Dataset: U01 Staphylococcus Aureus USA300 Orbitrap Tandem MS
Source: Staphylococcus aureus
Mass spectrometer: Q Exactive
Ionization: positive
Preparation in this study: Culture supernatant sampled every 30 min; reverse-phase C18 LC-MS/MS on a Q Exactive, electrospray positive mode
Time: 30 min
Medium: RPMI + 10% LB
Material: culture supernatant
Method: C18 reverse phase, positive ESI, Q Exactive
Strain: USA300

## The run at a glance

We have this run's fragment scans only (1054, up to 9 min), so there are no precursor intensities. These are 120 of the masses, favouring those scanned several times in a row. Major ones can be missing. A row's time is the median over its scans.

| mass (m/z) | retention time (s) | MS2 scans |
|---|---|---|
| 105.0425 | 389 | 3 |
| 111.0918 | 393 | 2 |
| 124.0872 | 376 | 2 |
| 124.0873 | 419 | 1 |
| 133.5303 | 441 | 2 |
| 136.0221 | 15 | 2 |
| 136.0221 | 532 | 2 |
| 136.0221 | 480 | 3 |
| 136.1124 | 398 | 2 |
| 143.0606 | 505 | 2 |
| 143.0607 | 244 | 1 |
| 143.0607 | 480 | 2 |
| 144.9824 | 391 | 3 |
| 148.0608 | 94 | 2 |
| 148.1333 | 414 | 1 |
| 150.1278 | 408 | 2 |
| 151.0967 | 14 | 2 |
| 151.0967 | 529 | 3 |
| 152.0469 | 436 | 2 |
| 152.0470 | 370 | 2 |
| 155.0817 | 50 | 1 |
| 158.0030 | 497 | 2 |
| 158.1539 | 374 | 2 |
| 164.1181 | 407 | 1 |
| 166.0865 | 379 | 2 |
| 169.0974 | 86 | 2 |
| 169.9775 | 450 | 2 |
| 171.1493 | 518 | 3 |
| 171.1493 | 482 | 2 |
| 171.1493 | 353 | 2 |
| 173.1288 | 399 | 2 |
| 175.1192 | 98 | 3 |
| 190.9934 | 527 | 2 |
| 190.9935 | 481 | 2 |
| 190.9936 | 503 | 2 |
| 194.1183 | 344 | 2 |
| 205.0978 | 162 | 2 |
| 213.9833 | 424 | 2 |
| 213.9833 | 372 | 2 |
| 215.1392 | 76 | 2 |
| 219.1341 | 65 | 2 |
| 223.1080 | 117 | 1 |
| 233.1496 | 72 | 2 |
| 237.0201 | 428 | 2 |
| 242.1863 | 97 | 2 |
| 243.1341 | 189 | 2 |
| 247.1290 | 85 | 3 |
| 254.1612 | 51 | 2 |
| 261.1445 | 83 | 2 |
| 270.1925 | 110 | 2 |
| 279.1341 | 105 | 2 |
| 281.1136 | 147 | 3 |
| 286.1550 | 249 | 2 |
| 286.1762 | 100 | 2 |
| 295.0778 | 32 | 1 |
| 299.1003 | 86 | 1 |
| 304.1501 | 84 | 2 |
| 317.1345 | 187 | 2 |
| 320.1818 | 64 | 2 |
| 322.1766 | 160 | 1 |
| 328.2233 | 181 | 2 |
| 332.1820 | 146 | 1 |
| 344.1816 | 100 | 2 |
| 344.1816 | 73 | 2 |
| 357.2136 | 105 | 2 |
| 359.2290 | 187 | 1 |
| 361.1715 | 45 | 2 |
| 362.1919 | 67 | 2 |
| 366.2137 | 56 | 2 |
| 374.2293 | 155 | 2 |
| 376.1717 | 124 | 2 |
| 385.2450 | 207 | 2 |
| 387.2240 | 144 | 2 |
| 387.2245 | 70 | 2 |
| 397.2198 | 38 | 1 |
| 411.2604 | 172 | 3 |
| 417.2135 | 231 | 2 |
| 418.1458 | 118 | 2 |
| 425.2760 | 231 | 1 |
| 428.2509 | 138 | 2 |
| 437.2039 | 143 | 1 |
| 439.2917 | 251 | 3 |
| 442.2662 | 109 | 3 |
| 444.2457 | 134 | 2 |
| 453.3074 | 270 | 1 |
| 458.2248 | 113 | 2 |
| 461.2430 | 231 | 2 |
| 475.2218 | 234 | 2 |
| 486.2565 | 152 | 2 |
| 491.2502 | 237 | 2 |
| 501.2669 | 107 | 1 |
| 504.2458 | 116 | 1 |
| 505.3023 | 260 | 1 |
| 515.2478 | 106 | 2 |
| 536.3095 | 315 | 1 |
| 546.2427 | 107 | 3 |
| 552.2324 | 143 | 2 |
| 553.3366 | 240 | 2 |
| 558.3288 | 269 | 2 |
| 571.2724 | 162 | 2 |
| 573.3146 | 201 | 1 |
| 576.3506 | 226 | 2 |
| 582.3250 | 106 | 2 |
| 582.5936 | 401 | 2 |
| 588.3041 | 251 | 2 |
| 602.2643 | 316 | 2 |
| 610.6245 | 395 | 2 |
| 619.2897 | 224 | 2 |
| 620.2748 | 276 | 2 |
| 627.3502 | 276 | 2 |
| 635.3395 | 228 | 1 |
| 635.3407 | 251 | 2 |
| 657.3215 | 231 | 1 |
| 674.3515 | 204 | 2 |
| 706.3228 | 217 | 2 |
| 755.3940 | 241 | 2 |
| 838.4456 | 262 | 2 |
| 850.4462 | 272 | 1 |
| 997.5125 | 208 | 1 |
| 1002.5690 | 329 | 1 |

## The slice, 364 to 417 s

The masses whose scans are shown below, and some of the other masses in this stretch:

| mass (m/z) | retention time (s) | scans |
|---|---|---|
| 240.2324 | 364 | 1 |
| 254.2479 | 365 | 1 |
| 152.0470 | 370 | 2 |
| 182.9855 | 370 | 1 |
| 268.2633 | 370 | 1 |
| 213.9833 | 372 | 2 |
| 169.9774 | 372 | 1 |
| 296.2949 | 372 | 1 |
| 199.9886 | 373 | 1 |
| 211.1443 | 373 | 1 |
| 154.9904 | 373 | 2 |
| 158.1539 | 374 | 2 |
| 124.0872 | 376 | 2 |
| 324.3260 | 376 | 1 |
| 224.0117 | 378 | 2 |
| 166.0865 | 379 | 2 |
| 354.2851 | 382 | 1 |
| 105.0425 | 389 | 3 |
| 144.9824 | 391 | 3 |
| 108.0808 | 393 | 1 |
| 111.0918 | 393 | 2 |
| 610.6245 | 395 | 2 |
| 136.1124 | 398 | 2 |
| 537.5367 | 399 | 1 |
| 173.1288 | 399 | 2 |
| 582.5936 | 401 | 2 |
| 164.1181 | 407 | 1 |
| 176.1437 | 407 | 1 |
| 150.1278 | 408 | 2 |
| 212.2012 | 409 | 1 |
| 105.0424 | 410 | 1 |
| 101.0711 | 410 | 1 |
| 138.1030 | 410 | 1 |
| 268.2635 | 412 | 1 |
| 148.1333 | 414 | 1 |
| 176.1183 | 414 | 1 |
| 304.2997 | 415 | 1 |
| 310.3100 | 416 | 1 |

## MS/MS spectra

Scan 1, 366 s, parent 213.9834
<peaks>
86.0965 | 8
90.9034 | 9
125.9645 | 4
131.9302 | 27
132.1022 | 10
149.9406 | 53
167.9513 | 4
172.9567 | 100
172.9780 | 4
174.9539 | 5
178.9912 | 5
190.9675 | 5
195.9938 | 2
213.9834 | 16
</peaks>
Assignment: Likely inorganic or metal-containing ion.

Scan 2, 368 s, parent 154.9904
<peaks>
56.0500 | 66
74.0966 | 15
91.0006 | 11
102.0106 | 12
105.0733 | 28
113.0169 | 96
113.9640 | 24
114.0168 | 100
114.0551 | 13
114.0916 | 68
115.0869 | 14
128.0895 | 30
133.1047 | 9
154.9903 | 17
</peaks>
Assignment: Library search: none. No formula scored well.

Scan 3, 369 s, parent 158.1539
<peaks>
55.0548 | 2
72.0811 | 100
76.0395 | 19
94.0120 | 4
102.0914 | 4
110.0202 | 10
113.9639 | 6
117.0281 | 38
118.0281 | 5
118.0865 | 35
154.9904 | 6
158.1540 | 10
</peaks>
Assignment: C9H20NO+; most likely C9H19NO as [M+H]+. No structure assigned. Some main peaks are unassigned, so the spectrum may be mixed.

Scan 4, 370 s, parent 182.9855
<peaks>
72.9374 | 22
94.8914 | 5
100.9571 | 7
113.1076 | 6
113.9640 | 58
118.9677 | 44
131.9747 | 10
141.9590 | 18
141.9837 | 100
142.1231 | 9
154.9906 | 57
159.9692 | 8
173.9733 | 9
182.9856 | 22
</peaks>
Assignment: Likely inorganic or metal-containing ion.

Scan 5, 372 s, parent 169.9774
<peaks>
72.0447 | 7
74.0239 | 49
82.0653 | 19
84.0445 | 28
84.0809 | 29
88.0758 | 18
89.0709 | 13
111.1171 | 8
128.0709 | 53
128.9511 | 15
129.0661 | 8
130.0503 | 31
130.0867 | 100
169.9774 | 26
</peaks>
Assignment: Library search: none. No formula scored well. Low-mass fragments fit 74.0239 C2H4NO2+.

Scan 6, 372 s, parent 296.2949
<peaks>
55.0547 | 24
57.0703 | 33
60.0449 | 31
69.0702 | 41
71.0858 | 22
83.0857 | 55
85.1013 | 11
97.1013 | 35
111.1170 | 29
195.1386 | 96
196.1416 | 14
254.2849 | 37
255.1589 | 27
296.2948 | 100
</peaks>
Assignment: Tentative composition C19H38NO+.
Annotated peaks: 55.0547 C4H7+; 57.0703 C4H9+; 60.0449 C2H6NO+; 69.0702 C5H9+; 71.0858 C5H11+; 83.0857 C6H11+; 85.1013 C6H13+; 97.1013 C7H13+ (C12H25NO lost); 111.1170 C8H15+ (C11H23NO lost); 254.2849 C17H36N+ (C2H2O lost); 296.2948 precursor

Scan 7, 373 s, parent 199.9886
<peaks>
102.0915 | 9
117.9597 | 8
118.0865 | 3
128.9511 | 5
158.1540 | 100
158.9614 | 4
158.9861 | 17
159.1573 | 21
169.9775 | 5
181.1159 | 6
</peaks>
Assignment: Likely inorganic or metal-containing ion.

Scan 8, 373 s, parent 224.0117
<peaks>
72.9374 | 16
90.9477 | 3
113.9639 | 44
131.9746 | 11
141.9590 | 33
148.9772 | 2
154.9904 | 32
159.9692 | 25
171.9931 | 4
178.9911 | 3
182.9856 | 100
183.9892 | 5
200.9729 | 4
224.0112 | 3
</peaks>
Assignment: Likely inorganic or metal-containing ion.

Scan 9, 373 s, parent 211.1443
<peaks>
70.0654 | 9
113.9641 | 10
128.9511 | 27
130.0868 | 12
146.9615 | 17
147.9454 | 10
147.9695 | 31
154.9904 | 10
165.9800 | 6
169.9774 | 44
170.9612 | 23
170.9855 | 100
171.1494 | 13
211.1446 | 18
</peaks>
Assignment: Tentative composition C11H19N2O2+. This spectrum alone may not be enough to confirm it. Some main peaks are unassigned, so the spectrum may be mixed.

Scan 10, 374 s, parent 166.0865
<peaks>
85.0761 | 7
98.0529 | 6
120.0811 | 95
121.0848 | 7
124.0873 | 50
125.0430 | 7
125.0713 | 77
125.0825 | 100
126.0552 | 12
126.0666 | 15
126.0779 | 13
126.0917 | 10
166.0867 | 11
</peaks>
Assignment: C9H12NO2+; most likely C9H11NO2 as [M+H]+. No structure assigned.

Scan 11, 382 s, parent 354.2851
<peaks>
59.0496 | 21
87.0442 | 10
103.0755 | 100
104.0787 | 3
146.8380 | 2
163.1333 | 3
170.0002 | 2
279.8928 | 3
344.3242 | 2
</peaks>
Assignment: C17H40NO6+; most likely C17H36O6 as [M+NH4]+. No structure assigned.
Possible structures for C17H36O6 [M+NH4]+ (probability): CCCCOCCOCCOCOCCOCCOCCCC (42%); something else (58%)
Annotated peaks: 59.0496 C3H7O+; 87.0442 C4H7O2+; 103.0755 C5H11O2+

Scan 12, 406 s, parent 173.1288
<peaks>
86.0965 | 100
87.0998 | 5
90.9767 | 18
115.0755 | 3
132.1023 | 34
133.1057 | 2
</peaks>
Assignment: Ion formula C8H17N2O2+; adduct and structure open.
Annotated peaks: 86.0965 C5H12N+ (C3H5NO2 lost); 132.1023 C6H14NO2+ (C2H3N lost)

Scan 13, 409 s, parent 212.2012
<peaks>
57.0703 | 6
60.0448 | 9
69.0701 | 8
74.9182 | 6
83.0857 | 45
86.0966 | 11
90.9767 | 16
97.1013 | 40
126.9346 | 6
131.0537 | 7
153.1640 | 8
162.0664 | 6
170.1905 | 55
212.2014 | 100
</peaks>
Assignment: Ion formula C13H26NO+; adduct and structure open.
Annotated peaks: 57.0703 C4H9+ (C9H17NO lost); 60.0448 C2H6NO+ (C11H20 lost); 69.0701 C5H9+ (C8H17NO lost); 83.0857 C6H11+ (C7H15NO lost); 86.0966 C5H12N+ (C8H14O lost); 97.1013 C7H13+ (C6H13NO lost); 153.1640 C11H21+ (C2H5NO lost); 170.1905 C11H24N+ (C2H2O lost); 212.2014 precursor

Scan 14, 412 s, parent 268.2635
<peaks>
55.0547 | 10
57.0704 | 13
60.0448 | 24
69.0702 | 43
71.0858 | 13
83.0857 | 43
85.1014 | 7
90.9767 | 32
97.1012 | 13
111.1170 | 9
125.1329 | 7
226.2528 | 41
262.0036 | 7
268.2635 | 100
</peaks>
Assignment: Tentative composition C17H34NO+.
Annotated peaks: 55.0547 C4H7+; 57.0704 C4H9+; 60.0448 C2H6NO+; 69.0702 C5H9+ (C12H25NO lost); 71.0858 C5H11+ (C12H23NO lost); 83.0857 C6H11+ (C11H23NO lost); 85.1014 C6H13+ (C11H21NO lost); 97.1012 C7H13+ (C10H21NO lost); 111.1170 C8H15+ (C9H19NO lost); 125.1329 C9H17+ (C8H17NO lost); 226.2528 C15H32N+ (C2H2O lost); 268.2635 precursor

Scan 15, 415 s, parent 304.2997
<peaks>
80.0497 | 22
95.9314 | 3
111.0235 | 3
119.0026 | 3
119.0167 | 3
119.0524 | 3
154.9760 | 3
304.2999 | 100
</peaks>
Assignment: Ion formula C21H38N+; adduct and structure open.
Annotated peaks: 80.0497 C5H6N+; 304.2999 precursor

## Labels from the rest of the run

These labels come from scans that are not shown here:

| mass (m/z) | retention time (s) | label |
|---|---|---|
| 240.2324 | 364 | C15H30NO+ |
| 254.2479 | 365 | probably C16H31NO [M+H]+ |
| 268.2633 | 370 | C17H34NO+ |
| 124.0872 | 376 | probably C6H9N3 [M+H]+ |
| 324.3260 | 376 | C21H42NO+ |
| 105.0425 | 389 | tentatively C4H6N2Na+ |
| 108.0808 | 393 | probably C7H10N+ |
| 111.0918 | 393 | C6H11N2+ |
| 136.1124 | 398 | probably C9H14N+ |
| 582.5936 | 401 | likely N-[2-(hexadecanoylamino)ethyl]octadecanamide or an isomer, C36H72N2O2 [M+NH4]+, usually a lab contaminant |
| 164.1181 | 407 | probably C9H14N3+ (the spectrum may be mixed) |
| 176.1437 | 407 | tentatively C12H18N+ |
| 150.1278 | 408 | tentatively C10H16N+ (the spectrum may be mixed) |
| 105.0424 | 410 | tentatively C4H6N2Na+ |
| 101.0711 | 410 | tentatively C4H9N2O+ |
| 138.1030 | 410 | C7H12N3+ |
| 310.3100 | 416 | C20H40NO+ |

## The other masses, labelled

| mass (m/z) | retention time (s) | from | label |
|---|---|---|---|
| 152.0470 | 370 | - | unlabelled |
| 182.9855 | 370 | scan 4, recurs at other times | probably an inorganic or metal-containing ion (perhaps background, or a peak's tail) |
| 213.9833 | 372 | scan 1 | probably an inorganic or metal-containing ion |
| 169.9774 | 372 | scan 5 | unlabelled |
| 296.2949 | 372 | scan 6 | tentatively C19H38NO+ |
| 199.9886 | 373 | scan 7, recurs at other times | probably an inorganic or metal-containing ion (perhaps background, or a peak's tail) |
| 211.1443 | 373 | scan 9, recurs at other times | tentatively C11H19N2O2+ (the spectrum may be mixed) (perhaps background, or a peak's tail) |
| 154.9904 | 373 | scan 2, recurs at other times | unlabelled (perhaps background, or a peak's tail) |
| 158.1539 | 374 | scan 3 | probably C9H19NO [M+H]+ (the spectrum may be mixed) |
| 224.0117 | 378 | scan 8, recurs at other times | probably an inorganic or metal-containing ion (perhaps background, or a peak's tail) |
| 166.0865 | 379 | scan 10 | probably C9H11NO2 [M+H]+ |
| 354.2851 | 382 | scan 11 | probably C17H36O6 [M+NH4]+ |
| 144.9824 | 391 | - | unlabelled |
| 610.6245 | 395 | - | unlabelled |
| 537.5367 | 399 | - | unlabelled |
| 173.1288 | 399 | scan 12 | C8H17N2O2+ |
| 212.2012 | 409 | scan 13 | C13H26NO+ |
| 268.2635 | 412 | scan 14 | tentatively C17H34NO+ |
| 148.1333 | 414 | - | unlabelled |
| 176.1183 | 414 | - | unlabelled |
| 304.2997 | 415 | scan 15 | C21H38N+ |